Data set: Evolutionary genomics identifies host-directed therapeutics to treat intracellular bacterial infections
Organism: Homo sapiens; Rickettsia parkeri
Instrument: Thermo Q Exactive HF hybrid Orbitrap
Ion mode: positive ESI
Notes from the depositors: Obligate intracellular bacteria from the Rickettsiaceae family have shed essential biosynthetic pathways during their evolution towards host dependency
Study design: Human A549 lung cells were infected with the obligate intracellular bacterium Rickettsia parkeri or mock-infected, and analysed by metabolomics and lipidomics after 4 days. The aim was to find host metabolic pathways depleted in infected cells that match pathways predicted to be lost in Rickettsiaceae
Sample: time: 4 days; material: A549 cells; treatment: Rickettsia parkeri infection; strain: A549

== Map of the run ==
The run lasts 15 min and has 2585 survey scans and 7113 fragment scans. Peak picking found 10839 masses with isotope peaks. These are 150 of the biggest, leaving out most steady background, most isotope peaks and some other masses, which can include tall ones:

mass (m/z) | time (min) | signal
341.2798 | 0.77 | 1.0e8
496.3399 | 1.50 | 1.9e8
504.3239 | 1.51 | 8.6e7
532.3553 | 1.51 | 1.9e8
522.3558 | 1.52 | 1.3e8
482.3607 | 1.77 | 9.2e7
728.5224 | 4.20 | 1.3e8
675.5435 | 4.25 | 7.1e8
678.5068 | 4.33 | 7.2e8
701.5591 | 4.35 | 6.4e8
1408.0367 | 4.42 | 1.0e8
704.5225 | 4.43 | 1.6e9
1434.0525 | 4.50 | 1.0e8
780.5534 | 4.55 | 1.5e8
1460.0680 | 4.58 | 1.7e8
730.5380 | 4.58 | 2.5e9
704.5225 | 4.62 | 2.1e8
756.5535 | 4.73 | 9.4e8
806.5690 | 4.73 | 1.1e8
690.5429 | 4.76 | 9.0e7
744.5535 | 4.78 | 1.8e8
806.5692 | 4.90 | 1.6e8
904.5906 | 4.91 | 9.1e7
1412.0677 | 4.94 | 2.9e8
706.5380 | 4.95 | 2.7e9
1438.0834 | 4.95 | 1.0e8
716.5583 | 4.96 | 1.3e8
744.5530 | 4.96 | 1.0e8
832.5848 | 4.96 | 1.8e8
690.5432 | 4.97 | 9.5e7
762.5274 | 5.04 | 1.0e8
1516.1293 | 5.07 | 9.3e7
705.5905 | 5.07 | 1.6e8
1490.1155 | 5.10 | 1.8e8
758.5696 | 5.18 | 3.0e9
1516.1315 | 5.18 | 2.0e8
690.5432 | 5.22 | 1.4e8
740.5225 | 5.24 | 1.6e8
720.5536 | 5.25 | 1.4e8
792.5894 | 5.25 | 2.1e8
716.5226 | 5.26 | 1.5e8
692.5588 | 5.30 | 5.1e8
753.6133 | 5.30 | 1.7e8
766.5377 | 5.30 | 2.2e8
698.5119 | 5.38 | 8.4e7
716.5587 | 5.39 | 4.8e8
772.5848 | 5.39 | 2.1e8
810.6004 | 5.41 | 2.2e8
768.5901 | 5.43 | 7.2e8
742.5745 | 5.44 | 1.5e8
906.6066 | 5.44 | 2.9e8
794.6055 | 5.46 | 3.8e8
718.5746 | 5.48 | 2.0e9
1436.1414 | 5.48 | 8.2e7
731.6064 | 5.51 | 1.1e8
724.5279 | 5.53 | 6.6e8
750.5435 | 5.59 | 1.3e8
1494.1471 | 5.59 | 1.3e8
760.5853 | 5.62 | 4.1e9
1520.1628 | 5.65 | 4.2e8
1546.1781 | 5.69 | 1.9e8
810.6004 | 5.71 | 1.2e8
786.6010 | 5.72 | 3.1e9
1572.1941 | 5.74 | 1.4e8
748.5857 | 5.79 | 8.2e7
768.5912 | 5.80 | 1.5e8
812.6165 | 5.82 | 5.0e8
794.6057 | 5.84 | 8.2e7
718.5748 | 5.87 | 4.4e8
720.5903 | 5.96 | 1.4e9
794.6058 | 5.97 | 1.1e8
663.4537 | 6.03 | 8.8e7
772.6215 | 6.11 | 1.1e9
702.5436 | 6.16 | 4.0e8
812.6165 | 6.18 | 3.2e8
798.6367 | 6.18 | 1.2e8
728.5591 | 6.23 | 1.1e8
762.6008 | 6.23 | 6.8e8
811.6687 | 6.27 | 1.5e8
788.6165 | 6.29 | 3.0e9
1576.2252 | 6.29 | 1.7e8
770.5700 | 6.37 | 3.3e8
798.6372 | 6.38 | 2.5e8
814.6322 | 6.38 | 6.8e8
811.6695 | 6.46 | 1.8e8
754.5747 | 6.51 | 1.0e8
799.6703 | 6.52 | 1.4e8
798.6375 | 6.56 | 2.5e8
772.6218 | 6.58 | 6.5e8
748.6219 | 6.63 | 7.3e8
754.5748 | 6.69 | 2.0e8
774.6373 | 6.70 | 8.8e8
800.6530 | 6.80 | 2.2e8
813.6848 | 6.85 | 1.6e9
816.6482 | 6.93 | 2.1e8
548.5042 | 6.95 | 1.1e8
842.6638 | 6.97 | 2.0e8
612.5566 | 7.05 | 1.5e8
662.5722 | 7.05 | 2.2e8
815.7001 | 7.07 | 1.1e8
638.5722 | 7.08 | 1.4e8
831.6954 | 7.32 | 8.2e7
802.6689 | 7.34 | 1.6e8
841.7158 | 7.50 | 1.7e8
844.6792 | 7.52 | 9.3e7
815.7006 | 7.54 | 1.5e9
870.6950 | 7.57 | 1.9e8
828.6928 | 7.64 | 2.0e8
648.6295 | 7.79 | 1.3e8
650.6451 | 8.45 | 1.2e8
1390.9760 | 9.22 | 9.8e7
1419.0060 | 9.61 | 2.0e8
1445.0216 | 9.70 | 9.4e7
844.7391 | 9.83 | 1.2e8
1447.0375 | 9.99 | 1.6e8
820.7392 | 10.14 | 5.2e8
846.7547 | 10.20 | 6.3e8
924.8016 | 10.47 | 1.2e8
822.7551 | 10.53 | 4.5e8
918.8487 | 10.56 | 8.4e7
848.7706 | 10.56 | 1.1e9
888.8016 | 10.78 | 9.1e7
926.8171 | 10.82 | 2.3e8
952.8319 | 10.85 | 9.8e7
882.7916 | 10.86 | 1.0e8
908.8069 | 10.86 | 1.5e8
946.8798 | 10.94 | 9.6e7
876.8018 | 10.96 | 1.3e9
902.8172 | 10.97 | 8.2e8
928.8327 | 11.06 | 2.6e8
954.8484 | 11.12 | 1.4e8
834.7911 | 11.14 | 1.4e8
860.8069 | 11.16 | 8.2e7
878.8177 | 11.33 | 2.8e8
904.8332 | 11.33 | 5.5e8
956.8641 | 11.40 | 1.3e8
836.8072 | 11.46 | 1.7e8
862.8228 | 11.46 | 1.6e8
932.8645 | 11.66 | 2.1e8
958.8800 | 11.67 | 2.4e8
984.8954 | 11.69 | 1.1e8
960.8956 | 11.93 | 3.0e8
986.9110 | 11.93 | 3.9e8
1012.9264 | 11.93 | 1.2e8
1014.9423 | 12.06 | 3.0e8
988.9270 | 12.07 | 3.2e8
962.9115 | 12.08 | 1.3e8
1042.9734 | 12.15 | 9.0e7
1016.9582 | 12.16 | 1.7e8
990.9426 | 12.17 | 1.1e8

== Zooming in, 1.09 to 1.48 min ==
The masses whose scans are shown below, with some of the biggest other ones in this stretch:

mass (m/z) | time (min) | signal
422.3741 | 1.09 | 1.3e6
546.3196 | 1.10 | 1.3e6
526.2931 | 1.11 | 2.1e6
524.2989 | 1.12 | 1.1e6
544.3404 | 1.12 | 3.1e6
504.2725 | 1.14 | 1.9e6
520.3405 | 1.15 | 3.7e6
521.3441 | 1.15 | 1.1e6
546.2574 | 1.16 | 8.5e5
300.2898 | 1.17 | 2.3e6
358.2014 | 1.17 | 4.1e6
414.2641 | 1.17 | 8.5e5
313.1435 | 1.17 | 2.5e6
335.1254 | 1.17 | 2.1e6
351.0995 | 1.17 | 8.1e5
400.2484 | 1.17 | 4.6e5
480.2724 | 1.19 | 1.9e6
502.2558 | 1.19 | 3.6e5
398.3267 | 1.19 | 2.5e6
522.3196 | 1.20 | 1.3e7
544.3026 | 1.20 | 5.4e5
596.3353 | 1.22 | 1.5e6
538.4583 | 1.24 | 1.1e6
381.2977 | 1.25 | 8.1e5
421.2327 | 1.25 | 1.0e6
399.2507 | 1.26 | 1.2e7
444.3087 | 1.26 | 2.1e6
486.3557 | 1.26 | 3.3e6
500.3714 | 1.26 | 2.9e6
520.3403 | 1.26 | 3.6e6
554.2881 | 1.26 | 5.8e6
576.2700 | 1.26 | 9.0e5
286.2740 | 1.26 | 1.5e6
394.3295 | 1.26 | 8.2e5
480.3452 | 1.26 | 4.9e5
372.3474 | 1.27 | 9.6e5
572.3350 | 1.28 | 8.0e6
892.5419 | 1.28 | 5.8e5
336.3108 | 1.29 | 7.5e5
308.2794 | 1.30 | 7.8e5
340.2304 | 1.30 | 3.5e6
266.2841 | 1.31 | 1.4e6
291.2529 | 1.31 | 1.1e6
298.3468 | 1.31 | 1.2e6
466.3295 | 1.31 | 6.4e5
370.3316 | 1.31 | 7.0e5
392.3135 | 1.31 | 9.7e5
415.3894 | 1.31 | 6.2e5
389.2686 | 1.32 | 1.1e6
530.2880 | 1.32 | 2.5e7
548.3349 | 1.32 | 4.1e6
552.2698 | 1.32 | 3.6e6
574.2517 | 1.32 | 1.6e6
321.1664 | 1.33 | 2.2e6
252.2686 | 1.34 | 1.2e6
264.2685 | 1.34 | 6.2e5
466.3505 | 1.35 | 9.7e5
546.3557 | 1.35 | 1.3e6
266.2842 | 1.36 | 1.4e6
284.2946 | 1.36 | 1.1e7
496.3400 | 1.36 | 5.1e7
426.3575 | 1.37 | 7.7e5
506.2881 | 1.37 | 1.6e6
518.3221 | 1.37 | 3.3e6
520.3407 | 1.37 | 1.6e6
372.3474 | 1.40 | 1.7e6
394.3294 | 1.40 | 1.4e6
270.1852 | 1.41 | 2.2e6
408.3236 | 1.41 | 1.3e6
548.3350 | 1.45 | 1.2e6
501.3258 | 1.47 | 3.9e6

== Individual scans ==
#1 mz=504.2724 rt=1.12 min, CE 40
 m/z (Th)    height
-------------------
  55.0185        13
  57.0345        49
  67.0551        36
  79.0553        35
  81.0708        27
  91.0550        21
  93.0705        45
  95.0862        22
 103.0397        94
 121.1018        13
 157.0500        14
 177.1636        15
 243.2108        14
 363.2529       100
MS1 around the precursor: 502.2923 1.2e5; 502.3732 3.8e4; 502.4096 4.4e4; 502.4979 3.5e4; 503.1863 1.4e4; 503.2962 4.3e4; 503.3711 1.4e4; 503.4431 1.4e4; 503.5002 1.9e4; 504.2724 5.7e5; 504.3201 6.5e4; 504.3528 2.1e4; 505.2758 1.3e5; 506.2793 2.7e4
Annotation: Composition C24H43NO8P+; not identified further.
Assigned peaks:
157.0500 = C7H9O4+
121.1018 = C9H13+
103.0397 = C4H7O3+
95.0862 = C7H11+
93.0705 = C7H9+
91.0550 = C7H7+
81.0708 = C6H9+
79.0553 = C6H7+
67.0551 = C5H7+
57.0345 = C3H5O+
55.0185 = C3H3O+

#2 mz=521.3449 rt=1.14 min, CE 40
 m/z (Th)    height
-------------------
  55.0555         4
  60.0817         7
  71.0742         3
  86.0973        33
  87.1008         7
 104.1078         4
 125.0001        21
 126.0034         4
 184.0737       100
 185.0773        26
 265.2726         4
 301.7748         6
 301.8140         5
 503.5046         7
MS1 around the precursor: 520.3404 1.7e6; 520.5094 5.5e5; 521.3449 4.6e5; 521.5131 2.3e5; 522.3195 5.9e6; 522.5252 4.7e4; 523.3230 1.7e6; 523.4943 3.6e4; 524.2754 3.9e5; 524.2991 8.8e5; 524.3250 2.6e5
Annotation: Probably LPC 18:2, C26H51NO7P, as [M]+. What was isolated is the M+1 isotope of that ion.

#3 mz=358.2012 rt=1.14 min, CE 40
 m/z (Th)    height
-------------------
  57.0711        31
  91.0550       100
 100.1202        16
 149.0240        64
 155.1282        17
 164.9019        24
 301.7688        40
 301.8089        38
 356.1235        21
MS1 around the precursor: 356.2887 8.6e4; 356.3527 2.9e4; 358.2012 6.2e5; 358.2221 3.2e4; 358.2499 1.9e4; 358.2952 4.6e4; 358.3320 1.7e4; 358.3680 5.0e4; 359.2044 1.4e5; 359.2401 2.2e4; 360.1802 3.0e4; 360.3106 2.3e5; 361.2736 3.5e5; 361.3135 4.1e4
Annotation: C21H28NO4+; most likely C21H24O4 as [M+NH4]+. No structure assigned. This scan alone may not settle the call.
Assigned peaks:
149.0240 = C8H5O3+
91.0550 = C7H7+
57.0711 = C4H9+
Structure candidates for C21H24O4 [M+NH4]+, most likely first:
1-O-butyl 2-O-(1-phenylpropyl) benzene-1,2-dicarboxylate, CCCCOC(=O)c1ccccc1C(=O)OC(CC)c1ccccc1: 0.10
1-O-butyl 2-O-(3-phenylpropyl) benzene-1,2-dicarboxylate, CCCCOC(=O)c1ccccc1C(=O)OCCCc1ccccc1: 0.05
1-O-butyl 3-O-(3-phenylpropyl) benzene-1,3-dicarboxylate, CCCCOC(=O)c1cccc(C(=O)OCCCc2ccccc2)c1: 0.03
none of these: 0.82

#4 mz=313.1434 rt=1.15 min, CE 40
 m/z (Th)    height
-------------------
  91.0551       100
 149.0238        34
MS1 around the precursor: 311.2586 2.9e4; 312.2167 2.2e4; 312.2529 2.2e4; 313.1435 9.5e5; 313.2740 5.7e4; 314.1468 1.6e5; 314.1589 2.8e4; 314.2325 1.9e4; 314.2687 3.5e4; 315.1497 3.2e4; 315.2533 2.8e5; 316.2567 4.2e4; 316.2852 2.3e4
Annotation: Benzyl butyl phthalate, CCCCOC(=O)c1ccccc1C(=O)OCc1ccccc1 or a close isomer (C19H20O4, [M+H]+). Class: Benzene and substituted derivatives.
Assigned peaks:
149.0238 = C8H5O3+
91.0551 = C7H7+
Structure candidates for C19H20O4 [M+H]+, most likely first:
Benzyl butyl phthalate, CCCCOC(=O)c1ccccc1C(=O)OCc1ccccc1: 0.43
none of these: 0.57

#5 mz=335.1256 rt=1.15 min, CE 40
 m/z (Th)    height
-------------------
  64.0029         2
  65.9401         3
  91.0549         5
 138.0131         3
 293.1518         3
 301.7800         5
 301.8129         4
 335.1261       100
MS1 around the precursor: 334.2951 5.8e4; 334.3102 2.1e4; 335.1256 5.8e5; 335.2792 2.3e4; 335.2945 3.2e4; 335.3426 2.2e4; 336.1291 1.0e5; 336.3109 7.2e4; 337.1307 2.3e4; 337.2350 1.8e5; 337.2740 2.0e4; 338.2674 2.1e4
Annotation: Appears at about the same time as scan 4, and the two masses fit one molecule, C19H20O4, as [M+H]+ there and [M+Na]+ here. That would make the ion C19H20NaO4+.

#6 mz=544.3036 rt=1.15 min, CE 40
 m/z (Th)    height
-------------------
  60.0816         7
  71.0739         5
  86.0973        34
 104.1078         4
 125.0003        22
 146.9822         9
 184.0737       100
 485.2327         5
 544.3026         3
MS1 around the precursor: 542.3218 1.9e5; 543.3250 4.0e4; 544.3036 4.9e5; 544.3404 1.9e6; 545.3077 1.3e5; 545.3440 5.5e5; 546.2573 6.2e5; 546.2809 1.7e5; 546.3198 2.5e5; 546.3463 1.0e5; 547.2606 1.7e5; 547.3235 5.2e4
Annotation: Tentative composition C25H48NNaO8P+. This ion alone may not settle the call. The spectrum may be mixed.
Assigned peaks:
544.3026 = C25H48NNaO8P+ precursor
146.9822 = C2H5NaO4P+
104.1078 = C5H14NO+
86.0973 = C5H12N+
60.0816 = C3H10N+

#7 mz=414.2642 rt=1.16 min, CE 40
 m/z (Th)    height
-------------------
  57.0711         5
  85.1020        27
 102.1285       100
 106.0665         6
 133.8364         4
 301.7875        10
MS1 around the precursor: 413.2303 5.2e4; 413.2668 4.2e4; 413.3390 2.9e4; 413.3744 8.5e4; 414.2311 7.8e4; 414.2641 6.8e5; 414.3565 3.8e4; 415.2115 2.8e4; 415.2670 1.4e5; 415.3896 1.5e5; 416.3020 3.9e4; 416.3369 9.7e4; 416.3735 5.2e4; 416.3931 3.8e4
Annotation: Formula candidates: C25H36NO4+, score 0.66. Under C25H36NO4+: fragment formulas: 106.0665 C7H8N+, 102.1285 C6H16N+, 85.1020 C6H13+, 57.0711 C4H9+. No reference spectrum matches.

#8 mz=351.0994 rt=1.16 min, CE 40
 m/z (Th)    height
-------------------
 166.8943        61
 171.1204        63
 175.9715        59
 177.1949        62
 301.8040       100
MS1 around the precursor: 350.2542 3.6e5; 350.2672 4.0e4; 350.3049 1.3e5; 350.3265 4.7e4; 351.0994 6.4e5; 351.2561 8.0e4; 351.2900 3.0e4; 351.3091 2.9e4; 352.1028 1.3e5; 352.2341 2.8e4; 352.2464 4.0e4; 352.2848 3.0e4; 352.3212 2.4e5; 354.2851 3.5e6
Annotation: Elutes with scan 4, and together they fit one molecule, C19H20O4, as [M+H]+ there and [M+K]+ here. So this ion is probably C19H20KO4+.

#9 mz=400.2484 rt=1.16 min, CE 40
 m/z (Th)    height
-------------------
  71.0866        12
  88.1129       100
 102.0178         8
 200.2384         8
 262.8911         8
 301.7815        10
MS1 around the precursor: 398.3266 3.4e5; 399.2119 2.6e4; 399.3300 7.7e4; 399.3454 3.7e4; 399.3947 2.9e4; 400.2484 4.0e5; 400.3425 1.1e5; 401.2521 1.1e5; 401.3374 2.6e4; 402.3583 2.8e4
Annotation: Formula candidates: C24H34NO4+, score 0.58. Under C24H34NO4+: assigned product ions: 88.1129 C5H14N+, 71.0866 C5H11+. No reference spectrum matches.

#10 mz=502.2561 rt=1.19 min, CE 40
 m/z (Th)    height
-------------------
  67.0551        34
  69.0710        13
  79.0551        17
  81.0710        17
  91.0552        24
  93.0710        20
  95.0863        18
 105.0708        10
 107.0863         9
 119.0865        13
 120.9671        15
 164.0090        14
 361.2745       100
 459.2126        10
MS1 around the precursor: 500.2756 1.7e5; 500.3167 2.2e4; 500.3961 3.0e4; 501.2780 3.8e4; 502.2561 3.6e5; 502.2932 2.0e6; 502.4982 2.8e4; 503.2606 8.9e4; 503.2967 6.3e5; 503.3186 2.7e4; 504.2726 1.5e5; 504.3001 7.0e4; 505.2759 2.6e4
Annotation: Tentatively the lipid PE 17:1 (C22H42NO8P, [M+Na]+). This ion alone may not settle the call. The spectrum may be mixed.
Assigned peaks:
361.2745 = C21H38NaO3+
164.0090 = C2H8NNaO4P+
119.0865 = C9H11+
107.0863 = C8H11+
105.0708 = C8H9+
95.0863 = C7H11+
93.0710 = C7H9+
91.0552 = C7H7+
81.0710 = C6H9+
79.0551 = C6H7+
69.0710 = C5H9+
67.0551 = C5H7+

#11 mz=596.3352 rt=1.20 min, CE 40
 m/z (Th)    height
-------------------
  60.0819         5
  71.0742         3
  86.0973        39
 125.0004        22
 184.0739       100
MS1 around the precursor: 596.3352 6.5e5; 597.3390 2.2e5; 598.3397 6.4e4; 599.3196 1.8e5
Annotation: Formula candidates: C31H51NO8P+, score 0.73. The first would be C31H50NO8P as [M+H]+. Under C31H51NO8P+: assigned ions: 184.0739 C5H15NO4P+, 125.0004 C2H6O4P+, 86.0973 C5H12N+, 60.0819 C3H10N+. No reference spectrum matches.

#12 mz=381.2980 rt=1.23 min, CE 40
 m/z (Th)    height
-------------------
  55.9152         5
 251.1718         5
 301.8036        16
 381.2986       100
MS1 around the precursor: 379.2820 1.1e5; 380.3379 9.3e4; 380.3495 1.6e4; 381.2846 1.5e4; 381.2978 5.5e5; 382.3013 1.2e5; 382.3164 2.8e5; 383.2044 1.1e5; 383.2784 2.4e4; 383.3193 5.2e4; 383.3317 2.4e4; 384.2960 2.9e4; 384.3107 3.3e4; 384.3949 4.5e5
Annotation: Composition C21H42NaO4+; not identified further. This ion alone may not settle the call.

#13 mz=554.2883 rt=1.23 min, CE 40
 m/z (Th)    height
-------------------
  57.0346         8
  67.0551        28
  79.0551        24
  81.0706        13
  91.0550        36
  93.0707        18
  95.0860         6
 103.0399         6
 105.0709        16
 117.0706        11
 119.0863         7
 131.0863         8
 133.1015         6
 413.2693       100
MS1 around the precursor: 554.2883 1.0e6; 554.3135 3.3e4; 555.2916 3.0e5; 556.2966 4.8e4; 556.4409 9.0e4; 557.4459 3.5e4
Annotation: Formula candidates: C28H45NO8P+, score 0.59. The first would be C28H44NO8P as [M+H]+. Under C28H45NO8P+: fragments: 133.1015 C10H13+, 131.0863 C10H11+, 119.0863 C9H11+, 117.0706 C9H9+, 105.0709 C8H9+, 103.0399 C4H7O3+, 95.0860 C7H11+, 93.0707 C7H9+, 91.0550 C7H7+, 81.0706 C6H9+, 79.0551 C6H7+, 67.0551 C5H7+, 57.0346 C3H5O+. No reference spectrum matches.

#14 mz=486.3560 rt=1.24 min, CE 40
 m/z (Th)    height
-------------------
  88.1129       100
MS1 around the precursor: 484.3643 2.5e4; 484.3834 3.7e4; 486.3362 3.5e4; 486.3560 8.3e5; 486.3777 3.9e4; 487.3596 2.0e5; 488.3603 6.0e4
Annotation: Small ions: 88.1129 C5H14N+. Formula candidates: C23H53NO7P+, score 0.09. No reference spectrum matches.

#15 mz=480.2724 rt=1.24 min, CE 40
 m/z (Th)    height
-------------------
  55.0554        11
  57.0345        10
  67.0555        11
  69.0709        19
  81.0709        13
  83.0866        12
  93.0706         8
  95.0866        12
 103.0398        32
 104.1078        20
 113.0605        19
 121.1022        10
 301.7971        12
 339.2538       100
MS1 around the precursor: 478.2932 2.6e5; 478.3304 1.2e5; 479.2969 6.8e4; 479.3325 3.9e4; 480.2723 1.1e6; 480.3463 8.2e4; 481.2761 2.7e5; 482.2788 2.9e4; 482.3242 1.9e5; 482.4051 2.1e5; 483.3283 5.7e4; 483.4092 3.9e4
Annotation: Elutes with scan 10, and together they fit one molecule, C22H42NO8P, as [M+Na]+ there and [M+H]+ here. That would make the ion C22H43NO8P+.
Assigned peaks:
121.1022 = C9H13+
113.0605 = C6H9O2+
104.1078 = C5H14NO+
103.0398 = C4H7O3+
95.0866 = C7H11+
93.0706 = C7H9+
83.0866 = C6H11+
81.0709 = C6H9+
69.0709 = C5H9+
67.0555 = C5H7+
57.0345 = C3H5O+
55.0554 = C4H7+

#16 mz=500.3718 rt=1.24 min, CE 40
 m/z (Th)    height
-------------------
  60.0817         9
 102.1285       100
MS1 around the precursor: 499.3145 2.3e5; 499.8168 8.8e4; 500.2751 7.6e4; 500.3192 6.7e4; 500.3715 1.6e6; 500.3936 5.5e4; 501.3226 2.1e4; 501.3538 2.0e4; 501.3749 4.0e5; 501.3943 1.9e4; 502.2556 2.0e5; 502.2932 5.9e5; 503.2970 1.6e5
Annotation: Small ions: 102.1285 C6H16N+, 60.0817 C3H10N+. Formula: undetermined. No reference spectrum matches.

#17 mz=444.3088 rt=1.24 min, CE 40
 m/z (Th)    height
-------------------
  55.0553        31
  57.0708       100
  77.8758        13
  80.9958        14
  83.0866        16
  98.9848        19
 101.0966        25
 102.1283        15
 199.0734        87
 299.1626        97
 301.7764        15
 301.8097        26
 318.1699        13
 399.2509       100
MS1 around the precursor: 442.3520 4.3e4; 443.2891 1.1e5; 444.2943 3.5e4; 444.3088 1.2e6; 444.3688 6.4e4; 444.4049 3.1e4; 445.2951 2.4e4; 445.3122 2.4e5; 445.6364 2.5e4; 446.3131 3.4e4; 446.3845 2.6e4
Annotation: C20H47NO7P+; most likely C20H43O7P as [M+NH4]+. No structure assigned.
Assigned peaks:
318.1699 = C11H29NO7P+
199.0734 = C6H16O5P+
101.0966 = C6H13O+
98.9848 = H4O4P+
83.0866 = C6H11+
57.0708 = C4H9+
55.0553 = C4H7+

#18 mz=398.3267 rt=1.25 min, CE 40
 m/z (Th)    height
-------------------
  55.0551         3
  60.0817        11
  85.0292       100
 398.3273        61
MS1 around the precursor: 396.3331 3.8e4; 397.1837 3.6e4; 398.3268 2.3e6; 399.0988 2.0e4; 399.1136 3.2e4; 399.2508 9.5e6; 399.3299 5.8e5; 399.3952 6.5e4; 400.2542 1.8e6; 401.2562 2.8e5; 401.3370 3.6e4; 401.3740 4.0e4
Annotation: Fragments are those of a acylcarnitine. Mass fits CAR 16:1, C23H43NO4, as [M+H]+.
Assigned peaks:
398.3273 = C23H44NO4+ precursor
85.0292 = C4H5O2+
60.0817 = C3H10N+

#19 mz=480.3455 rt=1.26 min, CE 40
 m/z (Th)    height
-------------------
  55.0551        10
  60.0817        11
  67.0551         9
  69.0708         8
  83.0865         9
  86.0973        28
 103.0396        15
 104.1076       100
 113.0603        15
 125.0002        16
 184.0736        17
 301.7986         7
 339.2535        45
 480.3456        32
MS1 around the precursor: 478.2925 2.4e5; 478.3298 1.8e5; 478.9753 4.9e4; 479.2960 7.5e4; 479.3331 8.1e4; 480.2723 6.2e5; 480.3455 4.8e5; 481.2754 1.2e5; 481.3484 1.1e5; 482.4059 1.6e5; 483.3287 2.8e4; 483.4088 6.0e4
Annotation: C24H51NO6P+; most likely C24H50NO6P as [M+H]+. No structure assigned. Class: Glycerophospholipids.
Assigned peaks:
480.3456 = C24H51NO6P+ precursor
184.0736 = C5H15NO4P+
125.0002 = C2H6O4P+
113.0603 = C6H9O2+
104.1076 = C5H14NO+
103.0396 = C4H7O3+
86.0973 = C5H12N+
83.0865 = C6H11+
69.0708 = C5H9+
67.0551 = C5H7+
60.0817 = C3H10N+
55.0551 = C4H7+

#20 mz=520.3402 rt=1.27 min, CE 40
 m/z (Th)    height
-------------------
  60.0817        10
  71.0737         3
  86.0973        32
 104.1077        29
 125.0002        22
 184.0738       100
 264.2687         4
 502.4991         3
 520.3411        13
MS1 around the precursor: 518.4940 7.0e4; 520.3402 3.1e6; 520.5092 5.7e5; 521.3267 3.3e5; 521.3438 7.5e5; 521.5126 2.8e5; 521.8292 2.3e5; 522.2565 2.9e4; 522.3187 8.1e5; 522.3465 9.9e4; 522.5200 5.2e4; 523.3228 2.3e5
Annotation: Lipid: LPC 18:2 (C26H50NO7P, [M+H]+).
Assigned peaks:
520.3411 = C26H51NO7P+ precursor
184.0738 = C5H15NO4P+
125.0002 = C2H6O4P+
104.1077 = C5H14NO+
86.0973 = C5H12N+
60.0817 = C3H10N+

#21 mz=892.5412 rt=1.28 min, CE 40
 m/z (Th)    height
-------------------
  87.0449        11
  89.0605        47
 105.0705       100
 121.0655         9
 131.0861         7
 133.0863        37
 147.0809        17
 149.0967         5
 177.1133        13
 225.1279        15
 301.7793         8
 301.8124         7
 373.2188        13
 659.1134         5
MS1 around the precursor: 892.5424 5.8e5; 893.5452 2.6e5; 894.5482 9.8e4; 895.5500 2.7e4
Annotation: C48H78NO14+; most likely C48H74O14 as [M+NH4]+. No structure assigned.
Assigned peaks:
373.2188 = C26H29O2+
225.1279 = C16H17O+
149.0967 = C10H13O+
147.0809 = C10H11O+
131.0861 = C10H11+
121.0655 = C8H9O+
105.0705 = C8H9+
87.0449 = C4H7O2+

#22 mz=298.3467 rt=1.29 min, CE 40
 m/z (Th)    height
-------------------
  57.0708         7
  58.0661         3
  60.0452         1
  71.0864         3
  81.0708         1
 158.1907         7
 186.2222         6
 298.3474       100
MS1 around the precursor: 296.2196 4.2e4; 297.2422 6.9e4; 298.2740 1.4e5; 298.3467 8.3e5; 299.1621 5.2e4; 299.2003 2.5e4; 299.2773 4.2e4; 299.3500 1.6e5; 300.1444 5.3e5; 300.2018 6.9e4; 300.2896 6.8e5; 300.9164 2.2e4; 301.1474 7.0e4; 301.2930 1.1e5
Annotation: Composition C20H44N+; not identified further.
Assigned peaks:
298.3474 = C20H44N+ precursor
186.2222 = C12H28N+
158.1907 = C10H24N+
71.0864 = C5H11+
58.0661 = C3H8N+
57.0708 = C4H9+

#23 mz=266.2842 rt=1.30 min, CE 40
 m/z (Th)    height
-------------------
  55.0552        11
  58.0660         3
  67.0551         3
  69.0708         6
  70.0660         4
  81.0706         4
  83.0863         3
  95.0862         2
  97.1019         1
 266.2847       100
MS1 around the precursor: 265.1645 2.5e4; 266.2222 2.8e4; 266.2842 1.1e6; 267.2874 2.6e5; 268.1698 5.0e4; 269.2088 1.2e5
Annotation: Composition C18H36N+; not identified further. Possibly formed in the source.
Assigned peaks:
266.2847 = C18H36N+ precursor
97.1019 = C7H13+
95.0862 = C7H11+
83.0863 = C6H11+
81.0706 = C6H9+
70.0660 = C4H8N+
69.0708 = C5H9+
67.0551 = C5H7+
58.0660 = C3H8N+
55.0552 = C4H7+

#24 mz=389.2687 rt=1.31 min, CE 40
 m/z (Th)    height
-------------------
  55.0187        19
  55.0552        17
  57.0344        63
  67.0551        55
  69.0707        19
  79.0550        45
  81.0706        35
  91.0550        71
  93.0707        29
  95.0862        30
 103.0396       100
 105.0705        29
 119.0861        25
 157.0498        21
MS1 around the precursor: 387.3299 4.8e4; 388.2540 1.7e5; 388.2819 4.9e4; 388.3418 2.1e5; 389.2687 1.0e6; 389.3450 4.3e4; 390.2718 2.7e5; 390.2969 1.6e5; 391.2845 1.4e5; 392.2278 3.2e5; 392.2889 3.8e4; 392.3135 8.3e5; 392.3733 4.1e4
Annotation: Level 3: related to FA 20:4 amide of threonine, with -H3N (-17.0265 Da). 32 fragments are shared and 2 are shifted. Ion formula C24H37O4+. Treat the relationship as a lead only.
Assigned peaks:
119.0861 = C9H11+
105.0705 = C8H9+
103.0396 = C4H7O3+
95.0862 = C7H11+
93.0707 = C7H9+
91.0550 = C7H7+
81.0706 = C6H9+
79.0550 = C6H7+
69.0707 = C5H9+
67.0551 = C5H7+
57.0344 = C3H5O+
55.0552 = C4H7+

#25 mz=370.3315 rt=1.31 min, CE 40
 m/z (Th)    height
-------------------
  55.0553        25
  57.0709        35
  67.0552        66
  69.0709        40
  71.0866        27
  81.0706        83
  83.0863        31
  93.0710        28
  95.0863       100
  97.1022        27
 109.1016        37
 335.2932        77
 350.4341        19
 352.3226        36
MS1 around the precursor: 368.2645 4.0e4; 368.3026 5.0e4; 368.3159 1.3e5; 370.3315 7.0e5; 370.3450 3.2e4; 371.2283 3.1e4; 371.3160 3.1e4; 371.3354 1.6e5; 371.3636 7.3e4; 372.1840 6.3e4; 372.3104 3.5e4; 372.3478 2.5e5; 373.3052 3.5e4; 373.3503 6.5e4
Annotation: Composition C22H44NO3+; not identified further.
Assigned peaks:
352.3226 = C22H42NO2+
109.1016 = C8H13+
97.1022 = C7H13+
95.0863 = C7H11+
93.0710 = C7H9+
83.0863 = C6H11+
81.0706 = C6H9+
71.0866 = C5H11+
69.0709 = C5H9+
67.0552 = C5H7+
57.0709 = C4H9+
55.0553 = C4H7+

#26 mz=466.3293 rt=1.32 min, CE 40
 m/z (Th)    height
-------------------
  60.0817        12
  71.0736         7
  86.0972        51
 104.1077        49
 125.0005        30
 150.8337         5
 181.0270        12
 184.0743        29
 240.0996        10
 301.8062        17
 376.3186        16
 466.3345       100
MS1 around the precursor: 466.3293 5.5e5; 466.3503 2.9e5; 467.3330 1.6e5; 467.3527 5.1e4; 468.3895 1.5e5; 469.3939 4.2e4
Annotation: Lipid LPC O-15:1 (C23H48NO6P, [M+H]+); chains and positions are not fixed.
Assigned peaks:
466.3345 = C23H49NO6P+ precursor
184.0743 = C5H15NO4P+
181.0270 = C5H10O5P+
125.0005 = C2H6O4P+
104.1077 = C5H14NO+
86.0972 = C5H12N+
60.0817 = C3H10N+

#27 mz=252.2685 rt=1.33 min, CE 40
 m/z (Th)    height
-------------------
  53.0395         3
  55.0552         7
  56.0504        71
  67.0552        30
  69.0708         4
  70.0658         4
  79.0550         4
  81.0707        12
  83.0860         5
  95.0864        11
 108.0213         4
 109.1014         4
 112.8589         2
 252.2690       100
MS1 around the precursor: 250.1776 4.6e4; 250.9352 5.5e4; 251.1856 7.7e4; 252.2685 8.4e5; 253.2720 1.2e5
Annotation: Composition C17H34N+; not identified further.
Assigned peaks:
252.2690 = C17H34N+ precursor
109.1014 = C8H13+
95.0864 = C7H11+
83.0860 = C6H11+
81.0707 = C6H9+
79.0550 = C6H7+
70.0658 = C4H8N+
69.0708 = C5H9+
67.0552 = C5H7+
56.0504 = C3H6N+
55.0552 = C4H7+
53.0395 = C4H5+

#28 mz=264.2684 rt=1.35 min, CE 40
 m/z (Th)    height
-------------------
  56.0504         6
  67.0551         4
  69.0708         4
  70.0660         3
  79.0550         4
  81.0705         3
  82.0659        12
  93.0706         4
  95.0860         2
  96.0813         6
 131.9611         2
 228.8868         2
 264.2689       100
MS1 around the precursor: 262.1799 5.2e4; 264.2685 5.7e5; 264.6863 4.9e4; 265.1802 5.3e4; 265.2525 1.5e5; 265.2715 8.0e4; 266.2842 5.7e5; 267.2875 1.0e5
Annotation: Composition C18H34N+; not identified further.
Assigned peaks:
264.2689 = C18H34N+ precursor
96.0813 = C6H10N+
95.0860 = C7H11+
93.0706 = C7H9+
82.0659 = C5H8N+
81.0705 = C6H9+
79.0550 = C6H7+
70.0660 = C4H8N+
69.0708 = C5H9+
67.0551 = C5H7+
56.0504 = C3H6N+

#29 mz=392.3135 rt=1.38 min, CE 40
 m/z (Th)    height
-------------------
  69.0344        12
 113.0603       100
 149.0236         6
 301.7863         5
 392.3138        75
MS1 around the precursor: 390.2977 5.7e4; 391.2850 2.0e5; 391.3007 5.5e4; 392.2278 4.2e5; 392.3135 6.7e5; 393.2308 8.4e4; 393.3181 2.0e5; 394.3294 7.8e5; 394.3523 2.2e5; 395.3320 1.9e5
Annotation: Composition C22H43NNaO3+; not identified further. This ion alone may not settle the call.
Assigned peaks:
392.3138 = C22H43NNaO3+ precursor
113.0603 = C6H9O2+
69.0344 = C4H5O+

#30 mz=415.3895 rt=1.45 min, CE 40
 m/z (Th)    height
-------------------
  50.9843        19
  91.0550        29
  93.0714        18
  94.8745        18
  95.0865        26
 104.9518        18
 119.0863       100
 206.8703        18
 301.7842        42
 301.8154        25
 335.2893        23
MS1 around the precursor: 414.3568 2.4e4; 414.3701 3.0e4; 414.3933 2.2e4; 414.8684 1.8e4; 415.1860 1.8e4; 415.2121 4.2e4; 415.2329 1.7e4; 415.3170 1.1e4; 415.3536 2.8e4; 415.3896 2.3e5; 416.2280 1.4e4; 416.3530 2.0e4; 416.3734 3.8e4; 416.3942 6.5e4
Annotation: Small ions: 119.0863 C9H11+, 95.0865 C7H11+, 91.0550 C7H7+. Commonly read as 91.0550 (benzyl or tropylium), though other structures fit. Formula: undetermined. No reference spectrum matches.

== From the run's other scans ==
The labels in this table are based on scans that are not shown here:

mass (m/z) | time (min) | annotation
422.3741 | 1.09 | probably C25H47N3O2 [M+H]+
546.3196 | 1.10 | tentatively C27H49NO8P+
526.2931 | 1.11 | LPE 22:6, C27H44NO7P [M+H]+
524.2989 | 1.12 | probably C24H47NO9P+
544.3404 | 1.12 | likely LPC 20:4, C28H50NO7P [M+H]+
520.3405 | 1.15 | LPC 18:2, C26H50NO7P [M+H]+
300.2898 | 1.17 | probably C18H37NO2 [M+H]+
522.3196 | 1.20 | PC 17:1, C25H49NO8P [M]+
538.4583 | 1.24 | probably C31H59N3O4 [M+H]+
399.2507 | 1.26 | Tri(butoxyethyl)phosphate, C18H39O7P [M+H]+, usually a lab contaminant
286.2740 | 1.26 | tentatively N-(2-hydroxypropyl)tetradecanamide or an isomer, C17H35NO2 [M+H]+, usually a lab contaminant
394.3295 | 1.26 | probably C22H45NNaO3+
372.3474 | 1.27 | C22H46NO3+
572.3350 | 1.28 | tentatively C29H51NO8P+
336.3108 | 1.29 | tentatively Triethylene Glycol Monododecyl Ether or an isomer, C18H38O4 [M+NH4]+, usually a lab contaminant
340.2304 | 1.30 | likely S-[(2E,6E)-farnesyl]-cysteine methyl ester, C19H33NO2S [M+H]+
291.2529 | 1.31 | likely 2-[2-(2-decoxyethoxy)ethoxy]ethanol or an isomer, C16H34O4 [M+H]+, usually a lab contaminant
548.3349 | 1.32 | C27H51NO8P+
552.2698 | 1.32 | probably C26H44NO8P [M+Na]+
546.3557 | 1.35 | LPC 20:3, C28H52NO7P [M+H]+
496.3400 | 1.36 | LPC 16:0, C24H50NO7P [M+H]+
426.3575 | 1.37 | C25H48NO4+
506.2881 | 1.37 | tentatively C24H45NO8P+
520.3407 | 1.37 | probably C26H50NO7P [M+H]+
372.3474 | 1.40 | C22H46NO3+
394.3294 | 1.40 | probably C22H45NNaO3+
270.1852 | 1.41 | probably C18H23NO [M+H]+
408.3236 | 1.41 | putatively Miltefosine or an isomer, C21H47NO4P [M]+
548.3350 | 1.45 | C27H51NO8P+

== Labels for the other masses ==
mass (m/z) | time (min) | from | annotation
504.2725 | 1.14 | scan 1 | C24H43NO8P+
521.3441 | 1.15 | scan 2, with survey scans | probably an isotope peak of 520.3405
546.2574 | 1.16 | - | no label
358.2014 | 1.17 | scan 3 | probably C21H24O4 [M+NH4]+
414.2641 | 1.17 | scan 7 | no label
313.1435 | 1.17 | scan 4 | Benzyl butyl phthalate or an isomer, C19H20O4 [M+H]+, usually a lab contaminant
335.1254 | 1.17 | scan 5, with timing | probably [M+Na]+ of the molecule that gives 313.1435 (Benzyl butyl phthalate or an isomer), usually a lab contaminant
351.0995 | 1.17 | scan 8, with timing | probably [M+K]+ of the molecule that gives 313.1435 (Benzyl butyl phthalate or an isomer), usually a lab contaminant
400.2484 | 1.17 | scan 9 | no label
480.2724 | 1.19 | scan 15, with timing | probably [M+H]+ of the molecule that gives 502.2558 (tentatively PE 17:1)
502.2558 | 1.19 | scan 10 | tentatively PE 17:1, C22H42NO8P [M+Na]+ (the spectrum may be mixed)
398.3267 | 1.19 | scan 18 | CAR 16:1, C23H43NO4 [M+H]+
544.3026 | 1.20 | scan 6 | tentatively C25H48NNaO8P+ (the spectrum may be mixed)
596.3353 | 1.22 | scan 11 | no label
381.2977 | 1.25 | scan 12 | probably C21H42NaO4+
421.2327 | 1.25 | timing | probably [M+Na]+ of the molecule that gives 399.2507 (Tri(butoxyethyl)phosphate), usually a lab contaminant
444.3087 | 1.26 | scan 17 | probably C20H43O7P [M+NH4]+
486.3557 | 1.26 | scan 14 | no label
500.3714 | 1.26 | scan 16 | no label
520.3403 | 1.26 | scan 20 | LPC 18:2, C26H50NO7P [M+H]+
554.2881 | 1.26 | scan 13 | no label
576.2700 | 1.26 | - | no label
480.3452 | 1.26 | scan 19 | probably C24H50NO6P [M+H]+
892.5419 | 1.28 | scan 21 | probably C48H74O14 [M+NH4]+
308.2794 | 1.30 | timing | probably [M+NH4]+ of the molecule that gives 291.2529 (likely 2-[2-(2-decoxyethoxy)ethoxy]ethanol or an isomer), usually a lab contaminant
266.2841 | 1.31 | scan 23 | C18H36N+
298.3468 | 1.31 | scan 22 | C20H44N+
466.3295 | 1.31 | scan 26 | LPC O-15:1, C23H48NO6P [M+H]+
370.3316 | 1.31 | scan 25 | C22H44NO3+
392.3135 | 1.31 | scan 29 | probably C22H43NNaO3+
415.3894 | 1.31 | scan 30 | no label
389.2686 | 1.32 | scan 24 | C24H37O4+
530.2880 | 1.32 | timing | probably [M+H]+ of the molecule that gives 552.2698 (C26H44NO8P)
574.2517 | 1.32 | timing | probably [M+2Na-H]+ of the molecule that gives 552.2698 (C26H44NO8P)
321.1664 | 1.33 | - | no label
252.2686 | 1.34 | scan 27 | C17H34N+
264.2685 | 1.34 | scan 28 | C18H34N+
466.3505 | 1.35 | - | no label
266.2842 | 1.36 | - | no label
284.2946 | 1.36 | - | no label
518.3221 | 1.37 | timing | probably [M+Na]+ of the molecule that gives 496.3400 (LPC 16:0)
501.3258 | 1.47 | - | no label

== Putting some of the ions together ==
- At 1.17 min, 3 masses probably come from one molecule, Benzyl butyl phthalate or an isomer (C19H20O4), usually a lab contaminant: 313.1435 [M+H]+, 335.1254 [M+Na]+ and 351.0995 [M+K]+.
- At 1.19 min, 2 masses probably come from one molecule, tentatively PE 17:1 (C22H42NO8P): 502.2558 [M+Na]+ and 480.2724 [M+H]+.
- At 1.26 min, 2 masses probably come from one molecule, Tri(butoxyethyl)phosphate (C18H39O7P), usually a lab contaminant: 399.2507 [M+H]+ and 421.2327 [M+Na]+.
- At 1.31 min, 2 masses probably come from one molecule, likely 2-[2-(2-decoxyethoxy)ethoxy]ethanol or an isomer (C16H34O4), usually a lab contaminant: 291.2529 [M+H]+ and 308.2794 [M+NH4]+.
- At 1.32 min, 3 masses probably come from one molecule, C26H44NO8P: 552.2698 [M+Na]+, 530.2880 [M+H]+ and 574.2517 [M+2Na-H]+.
- At 1.36 min, 2 masses probably come from one molecule, LPC 16:0 (C24H50NO7P): 496.3400 [M+H]+ and 518.3221 [M+Na]+.